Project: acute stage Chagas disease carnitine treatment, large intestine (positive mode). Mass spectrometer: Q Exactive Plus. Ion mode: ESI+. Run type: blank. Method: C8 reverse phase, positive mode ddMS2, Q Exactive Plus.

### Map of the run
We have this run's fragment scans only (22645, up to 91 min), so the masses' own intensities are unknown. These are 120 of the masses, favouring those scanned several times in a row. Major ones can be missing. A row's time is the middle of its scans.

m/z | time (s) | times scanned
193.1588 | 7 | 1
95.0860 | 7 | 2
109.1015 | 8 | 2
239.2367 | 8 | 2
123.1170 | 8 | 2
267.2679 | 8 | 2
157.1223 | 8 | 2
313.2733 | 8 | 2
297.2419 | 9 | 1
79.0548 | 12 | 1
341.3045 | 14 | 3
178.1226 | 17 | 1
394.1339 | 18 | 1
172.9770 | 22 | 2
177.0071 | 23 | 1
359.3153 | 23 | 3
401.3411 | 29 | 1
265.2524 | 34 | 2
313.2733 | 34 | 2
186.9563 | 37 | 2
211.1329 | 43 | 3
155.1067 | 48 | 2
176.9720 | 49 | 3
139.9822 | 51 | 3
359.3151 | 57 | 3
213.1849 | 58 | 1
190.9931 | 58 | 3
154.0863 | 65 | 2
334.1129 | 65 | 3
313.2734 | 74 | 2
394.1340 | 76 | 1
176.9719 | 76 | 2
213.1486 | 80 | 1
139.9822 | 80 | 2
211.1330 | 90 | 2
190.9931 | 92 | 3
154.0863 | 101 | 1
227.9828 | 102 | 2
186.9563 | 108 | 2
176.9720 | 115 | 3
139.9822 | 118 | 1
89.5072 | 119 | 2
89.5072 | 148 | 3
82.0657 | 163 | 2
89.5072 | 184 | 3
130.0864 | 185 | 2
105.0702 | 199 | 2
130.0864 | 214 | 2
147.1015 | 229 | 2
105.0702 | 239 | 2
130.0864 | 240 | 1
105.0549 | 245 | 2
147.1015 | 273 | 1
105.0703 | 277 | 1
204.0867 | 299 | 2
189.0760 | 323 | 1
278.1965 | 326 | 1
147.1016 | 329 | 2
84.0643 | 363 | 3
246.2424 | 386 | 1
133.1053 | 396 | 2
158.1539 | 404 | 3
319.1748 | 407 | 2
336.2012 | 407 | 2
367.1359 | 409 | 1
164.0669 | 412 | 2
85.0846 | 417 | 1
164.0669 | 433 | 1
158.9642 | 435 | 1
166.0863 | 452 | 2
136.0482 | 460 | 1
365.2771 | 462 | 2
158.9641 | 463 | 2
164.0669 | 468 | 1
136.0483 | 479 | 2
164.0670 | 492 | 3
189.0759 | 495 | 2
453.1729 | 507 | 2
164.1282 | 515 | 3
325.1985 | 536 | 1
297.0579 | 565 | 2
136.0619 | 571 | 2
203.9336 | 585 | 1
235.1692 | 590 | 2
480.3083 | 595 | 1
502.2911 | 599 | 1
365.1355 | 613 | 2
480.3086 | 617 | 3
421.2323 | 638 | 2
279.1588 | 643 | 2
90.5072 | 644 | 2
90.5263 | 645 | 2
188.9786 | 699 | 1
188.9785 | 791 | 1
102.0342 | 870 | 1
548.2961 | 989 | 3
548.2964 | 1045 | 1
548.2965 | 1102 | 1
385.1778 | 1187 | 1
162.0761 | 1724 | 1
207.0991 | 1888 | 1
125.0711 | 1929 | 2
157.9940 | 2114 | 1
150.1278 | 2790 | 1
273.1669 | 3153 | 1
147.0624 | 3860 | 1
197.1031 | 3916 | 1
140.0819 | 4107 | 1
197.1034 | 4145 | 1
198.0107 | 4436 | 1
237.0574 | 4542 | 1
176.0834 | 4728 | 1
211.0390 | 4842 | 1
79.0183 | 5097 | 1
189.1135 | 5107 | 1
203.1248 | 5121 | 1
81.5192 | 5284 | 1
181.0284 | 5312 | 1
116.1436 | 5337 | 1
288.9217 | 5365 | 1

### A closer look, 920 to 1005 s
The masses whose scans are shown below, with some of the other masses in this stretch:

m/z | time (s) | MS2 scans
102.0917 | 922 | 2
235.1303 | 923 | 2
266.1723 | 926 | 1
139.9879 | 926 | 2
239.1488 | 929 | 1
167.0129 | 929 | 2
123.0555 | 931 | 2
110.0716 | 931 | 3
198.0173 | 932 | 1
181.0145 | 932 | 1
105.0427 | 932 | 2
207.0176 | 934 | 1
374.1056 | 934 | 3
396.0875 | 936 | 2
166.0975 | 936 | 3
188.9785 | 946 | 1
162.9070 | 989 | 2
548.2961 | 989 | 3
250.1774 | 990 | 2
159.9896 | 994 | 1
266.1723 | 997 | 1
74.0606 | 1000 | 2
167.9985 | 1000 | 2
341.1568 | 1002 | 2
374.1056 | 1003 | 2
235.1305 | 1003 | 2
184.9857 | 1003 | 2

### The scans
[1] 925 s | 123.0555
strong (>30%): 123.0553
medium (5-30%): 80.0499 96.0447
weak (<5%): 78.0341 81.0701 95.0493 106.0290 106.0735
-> Likely Nicotinamide, NC(=O)c1cccnc1 (C6H6N2O, [M+H]+). Class: Pyridines and derivatives.
Chance of each structure for C6H6N2O [M+H]+:
  Nicotinamide, NC(=O)c1cccnc1 0.88
  other 0.12
Assigned peaks:
  123.0553 C6H7N2O+ precursor
  106.0290 C6H4NO+
  96.0447 C5H6NO+
  80.0499 C5H6N+
  78.0341 C5H4N+

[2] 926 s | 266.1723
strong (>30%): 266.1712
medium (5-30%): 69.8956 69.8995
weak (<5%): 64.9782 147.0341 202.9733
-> Ion formula C13H25NNaO3+; adduct and structure open. Another ion of the same compound would help confirm this.

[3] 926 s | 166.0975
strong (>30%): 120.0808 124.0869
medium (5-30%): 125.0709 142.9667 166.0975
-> C8H12N3O+; most likely C8H11N3O as [M+H]+. No structure assigned. Class: Organonitrogen compounds.
Assigned peaks:
  166.0975 C8H12N3O+ precursor
  125.0709 C6H9N2O+
  124.0869 C6H10N3+

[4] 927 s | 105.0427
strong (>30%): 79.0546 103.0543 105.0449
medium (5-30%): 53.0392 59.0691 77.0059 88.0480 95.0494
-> Unassigned.

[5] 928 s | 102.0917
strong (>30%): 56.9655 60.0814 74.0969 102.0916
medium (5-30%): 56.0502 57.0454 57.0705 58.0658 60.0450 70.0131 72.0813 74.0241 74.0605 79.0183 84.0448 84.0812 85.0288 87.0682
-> Tentative composition C5H12NO+.
Assigned peaks:
  102.0916 C5H12NO+ precursor
  84.0812 C5H10N+
  74.0969 C4H12N+
  74.0605 C3H8NO+
  72.0813 C4H10N+
  60.0814 C3H10N+
  60.0450 C2H6NO+
  58.0658 C3H8N+
  57.0705 C4H9+
  56.0502 C3H6N+

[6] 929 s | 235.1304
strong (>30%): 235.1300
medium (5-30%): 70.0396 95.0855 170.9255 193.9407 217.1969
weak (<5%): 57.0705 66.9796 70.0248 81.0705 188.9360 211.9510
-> Small ions: 95.0855 C7H11+, 70.0396 C2H4N3+.

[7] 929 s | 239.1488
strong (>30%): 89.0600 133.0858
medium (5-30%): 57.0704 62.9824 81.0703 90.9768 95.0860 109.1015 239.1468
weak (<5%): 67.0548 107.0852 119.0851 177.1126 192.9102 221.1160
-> Likely pentaethylene glycol, OCCOCCOCCOCCOCCO or a close isomer (C10H22O6, [M+H]+).
Chance of each structure for C10H22O6 [M+H]+:
  pentaethylene glycol, OCCOCCOCCOCCOCCO 0.45
  other 0.55
Assigned peaks:
  239.1468 C10H23O6+ precursor
  177.1126 C8H17O4+
  133.0858 C6H13O3+
  119.0851 C9H11+
  109.1015 C8H13+
  107.0852 C8H11+
  95.0860 C7H11+
  89.0600 C4H9O2+
  81.0703 C6H9+
  67.0548 C5H7+
  57.0704 C4H9+

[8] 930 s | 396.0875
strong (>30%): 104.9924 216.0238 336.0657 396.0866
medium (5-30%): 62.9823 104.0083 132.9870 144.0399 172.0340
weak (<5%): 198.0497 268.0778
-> Precursor loses C2H4O2 to 336.0657, C6H12O6 to 216.0238.

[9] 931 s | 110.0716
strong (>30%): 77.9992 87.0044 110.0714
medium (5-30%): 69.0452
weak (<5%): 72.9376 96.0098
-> C5H8N3+; most likely C5H7N3 as [M+H]+. No structure assigned. Some main peaks are unassigned, so the spectrum may be mixed.

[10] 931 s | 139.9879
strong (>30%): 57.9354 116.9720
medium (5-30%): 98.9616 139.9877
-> Reads as inorganic or metal-containing ion.

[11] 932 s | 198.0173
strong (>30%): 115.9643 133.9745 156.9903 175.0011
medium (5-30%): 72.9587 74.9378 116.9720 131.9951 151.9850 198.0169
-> Reads as inorganic or metal-containing ion.

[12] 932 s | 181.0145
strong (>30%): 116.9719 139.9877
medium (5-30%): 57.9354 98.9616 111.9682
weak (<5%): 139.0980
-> Reads as inorganic or metal-containing ion.

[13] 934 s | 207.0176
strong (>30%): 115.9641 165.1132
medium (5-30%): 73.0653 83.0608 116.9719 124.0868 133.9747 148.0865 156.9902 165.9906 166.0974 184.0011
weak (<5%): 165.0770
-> Small ions: 83.0608 C4H7N2+.

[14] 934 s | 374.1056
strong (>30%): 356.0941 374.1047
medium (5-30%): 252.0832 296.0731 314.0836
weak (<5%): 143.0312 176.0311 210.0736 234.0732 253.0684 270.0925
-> C13H21NNaO10+; most likely C13H21NO10 as [M+Na]+. No structure assigned.

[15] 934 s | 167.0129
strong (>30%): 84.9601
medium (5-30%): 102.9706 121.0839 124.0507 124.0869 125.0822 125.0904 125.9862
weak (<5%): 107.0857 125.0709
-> Unknown.

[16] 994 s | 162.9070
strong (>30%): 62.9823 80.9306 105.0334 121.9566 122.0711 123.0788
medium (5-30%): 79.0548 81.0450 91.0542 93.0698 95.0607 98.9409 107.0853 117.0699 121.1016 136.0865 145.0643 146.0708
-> Unknown.

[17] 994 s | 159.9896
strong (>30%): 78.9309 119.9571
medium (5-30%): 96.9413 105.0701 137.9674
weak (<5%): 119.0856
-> Reads as inorganic or metal-containing ion.

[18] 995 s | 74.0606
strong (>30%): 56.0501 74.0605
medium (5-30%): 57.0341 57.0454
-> Tentative composition C3H8NO+.
Chance of each structure for C3H7NO [M+H]+:
  2-aminoprop-2-en-1-ol, C=C(N)CO 0.15
  N-Methylacetamide, CNC(C)=O 0.11
  Propanamide, CCC(N)=O 0.09
  3-aminoprop-2-en-1-ol, NC=CCO 0.08
  Aminoacetone, CC(=O)CN 0.07
  other 0.50
Assigned peaks:
  74.0605 C3H8NO+ precursor
  57.0341 C3H5O+
  56.0501 C3H6N+

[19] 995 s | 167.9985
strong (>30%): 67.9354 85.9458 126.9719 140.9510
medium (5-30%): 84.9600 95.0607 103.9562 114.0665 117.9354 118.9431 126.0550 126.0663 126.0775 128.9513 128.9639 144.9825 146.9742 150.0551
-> Reads as inorganic or metal-containing ion.

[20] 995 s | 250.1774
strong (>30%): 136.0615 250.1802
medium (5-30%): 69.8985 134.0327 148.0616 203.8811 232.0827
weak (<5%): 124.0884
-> Small ions: 148.0616 C6H6N5+, 136.0615 C5H6N5+.

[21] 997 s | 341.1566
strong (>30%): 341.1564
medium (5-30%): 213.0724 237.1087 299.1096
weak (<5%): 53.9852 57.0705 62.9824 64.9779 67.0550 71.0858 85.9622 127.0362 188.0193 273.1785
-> C15H26NaO7+; most likely C15H26O7 as [M+Na]+. No structure assigned.
Chance of each structure for C15H26O7 [M+Na]+:
  CC(O)CC(=O)OC(C)CC(=O)OC(C)CC(=O)OC(C)C (in silico) 0.08
  tripropyl 2-hydroxypropane-1,2,3-tricarboxylate, CCCOC(=O)CC(O)(CC(=O)OCCC)C(=O)OCCC 0.03
  other 0.89
Assigned peaks:
  341.1564 C15H26NaO7+ precursor
  299.1096 C12H20NaO7+
  213.0724 C8H14NaO5+
  127.0362 C4H8NaO3+
  71.0858 C5H11+
  67.0550 C5H7+
  57.0705 C4H9+

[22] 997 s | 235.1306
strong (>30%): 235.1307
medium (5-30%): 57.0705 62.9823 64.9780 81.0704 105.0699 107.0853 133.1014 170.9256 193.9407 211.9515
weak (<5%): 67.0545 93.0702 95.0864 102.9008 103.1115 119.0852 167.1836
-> Small ions: 119.0852 C9H11+, 107.0853 C8H11+, 103.1115 C6H15O+, 93.0702 C7H9+, 81.0704 C6H9+, 67.0545 C5H7+.

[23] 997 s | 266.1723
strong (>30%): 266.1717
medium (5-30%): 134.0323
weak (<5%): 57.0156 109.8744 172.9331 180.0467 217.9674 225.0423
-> Ion formula C13H25NNaO3+; adduct and structure open. Another ion of the same compound would help confirm this.

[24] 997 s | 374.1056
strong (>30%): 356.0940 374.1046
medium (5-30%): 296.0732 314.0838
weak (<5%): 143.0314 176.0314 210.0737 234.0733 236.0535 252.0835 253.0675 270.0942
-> C13H21NNaO10+; most likely C13H21NO10 as [M+Na]+. No structure assigned.

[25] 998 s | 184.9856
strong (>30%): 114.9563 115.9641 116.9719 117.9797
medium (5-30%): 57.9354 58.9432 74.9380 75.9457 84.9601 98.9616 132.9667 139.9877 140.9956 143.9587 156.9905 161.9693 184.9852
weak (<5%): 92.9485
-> Reads as inorganic or metal-containing ion.

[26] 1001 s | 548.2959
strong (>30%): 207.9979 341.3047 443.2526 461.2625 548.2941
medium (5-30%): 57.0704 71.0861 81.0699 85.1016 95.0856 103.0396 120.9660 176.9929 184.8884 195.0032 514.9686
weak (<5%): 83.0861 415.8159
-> Ion formula C24H48NNaO9P+; adduct and structure open. Class: Glycerophospholipids.
Assigned peaks:
  548.2941 C24H48NNaO9P+ precursor
  443.2526 C21H41NaO6P+
  341.3047 C21H41O3+
  207.9979 C3H8NNaO6P+
  195.0032 C3H9NaO6P+
  176.9929 C3H7NaO5P+
  103.0396 C4H7O3+
  95.0856 C7H11+
  85.1016 C6H13+
  83.0861 C6H11+
  81.0699 C6H9+
  71.0861 C5H11+
  57.0704 C4H9+

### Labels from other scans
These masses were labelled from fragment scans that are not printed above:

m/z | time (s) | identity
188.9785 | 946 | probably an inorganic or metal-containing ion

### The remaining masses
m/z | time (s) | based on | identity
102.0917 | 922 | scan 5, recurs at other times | tentatively C5H12NO+ (perhaps background, or a peak's tail)
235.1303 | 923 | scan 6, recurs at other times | unknown (perhaps background, or a peak's tail)
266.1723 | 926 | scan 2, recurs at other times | probably C13H25NNaO3+ (perhaps background, or a peak's tail)
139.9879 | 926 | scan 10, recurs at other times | probably an inorganic or metal-containing ion (perhaps background, or a peak's tail)
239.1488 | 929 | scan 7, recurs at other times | likely pentaethylene glycol or an isomer, C10H22O6 [M+H]+, usually a lab contaminant (perhaps background, or a peak's tail)
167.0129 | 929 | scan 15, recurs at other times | unknown (perhaps background, or a peak's tail)
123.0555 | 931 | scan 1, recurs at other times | likely Nicotinamide, C6H6N2O [M+H]+ (perhaps background, or a peak's tail)
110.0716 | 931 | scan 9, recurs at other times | probably C5H7N3 [M+H]+ (the spectrum may be mixed) (perhaps background, or a peak's tail)
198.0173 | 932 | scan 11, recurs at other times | probably an inorganic or metal-containing ion (perhaps background, or a peak's tail)
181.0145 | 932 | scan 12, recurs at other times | probably an inorganic or metal-containing ion (perhaps background, or a peak's tail)
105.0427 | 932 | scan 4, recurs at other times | unknown (perhaps background, or a peak's tail)
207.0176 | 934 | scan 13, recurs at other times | unknown (perhaps background, or a peak's tail)
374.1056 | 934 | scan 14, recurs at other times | probably C13H21NO10 [M+Na]+ (perhaps background, or a peak's tail)
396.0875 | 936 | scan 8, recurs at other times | unknown (perhaps background, or a peak's tail)
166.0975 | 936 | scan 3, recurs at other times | probably C8H11N3O [M+H]+ (perhaps background, or a peak's tail)
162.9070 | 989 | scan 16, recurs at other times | unknown (perhaps background, or a peak's tail)
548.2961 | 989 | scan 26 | C24H48NNaO9P+
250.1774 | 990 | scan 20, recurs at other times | unknown (perhaps background, or a peak's tail)
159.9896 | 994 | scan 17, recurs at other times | probably an inorganic or metal-containing ion (perhaps background, or a peak's tail)
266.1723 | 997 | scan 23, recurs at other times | probably C13H25NNaO3+ (perhaps background, or a peak's tail)
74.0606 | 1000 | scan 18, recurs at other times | tentatively C3H8NO+ (perhaps background, or a peak's tail)
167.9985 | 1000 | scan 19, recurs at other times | probably an inorganic or metal-containing ion (perhaps background, or a peak's tail)
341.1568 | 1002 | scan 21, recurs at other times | probably C15H26O7 [M+Na]+ (perhaps background, or a peak's tail)
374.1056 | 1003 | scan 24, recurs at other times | probably C13H21NO10 [M+Na]+ (perhaps background, or a peak's tail)
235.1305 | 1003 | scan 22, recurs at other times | unknown (perhaps background, or a peak's tail)
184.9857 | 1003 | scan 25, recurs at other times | probably an inorganic or metal-containing ion (perhaps background, or a peak's tail)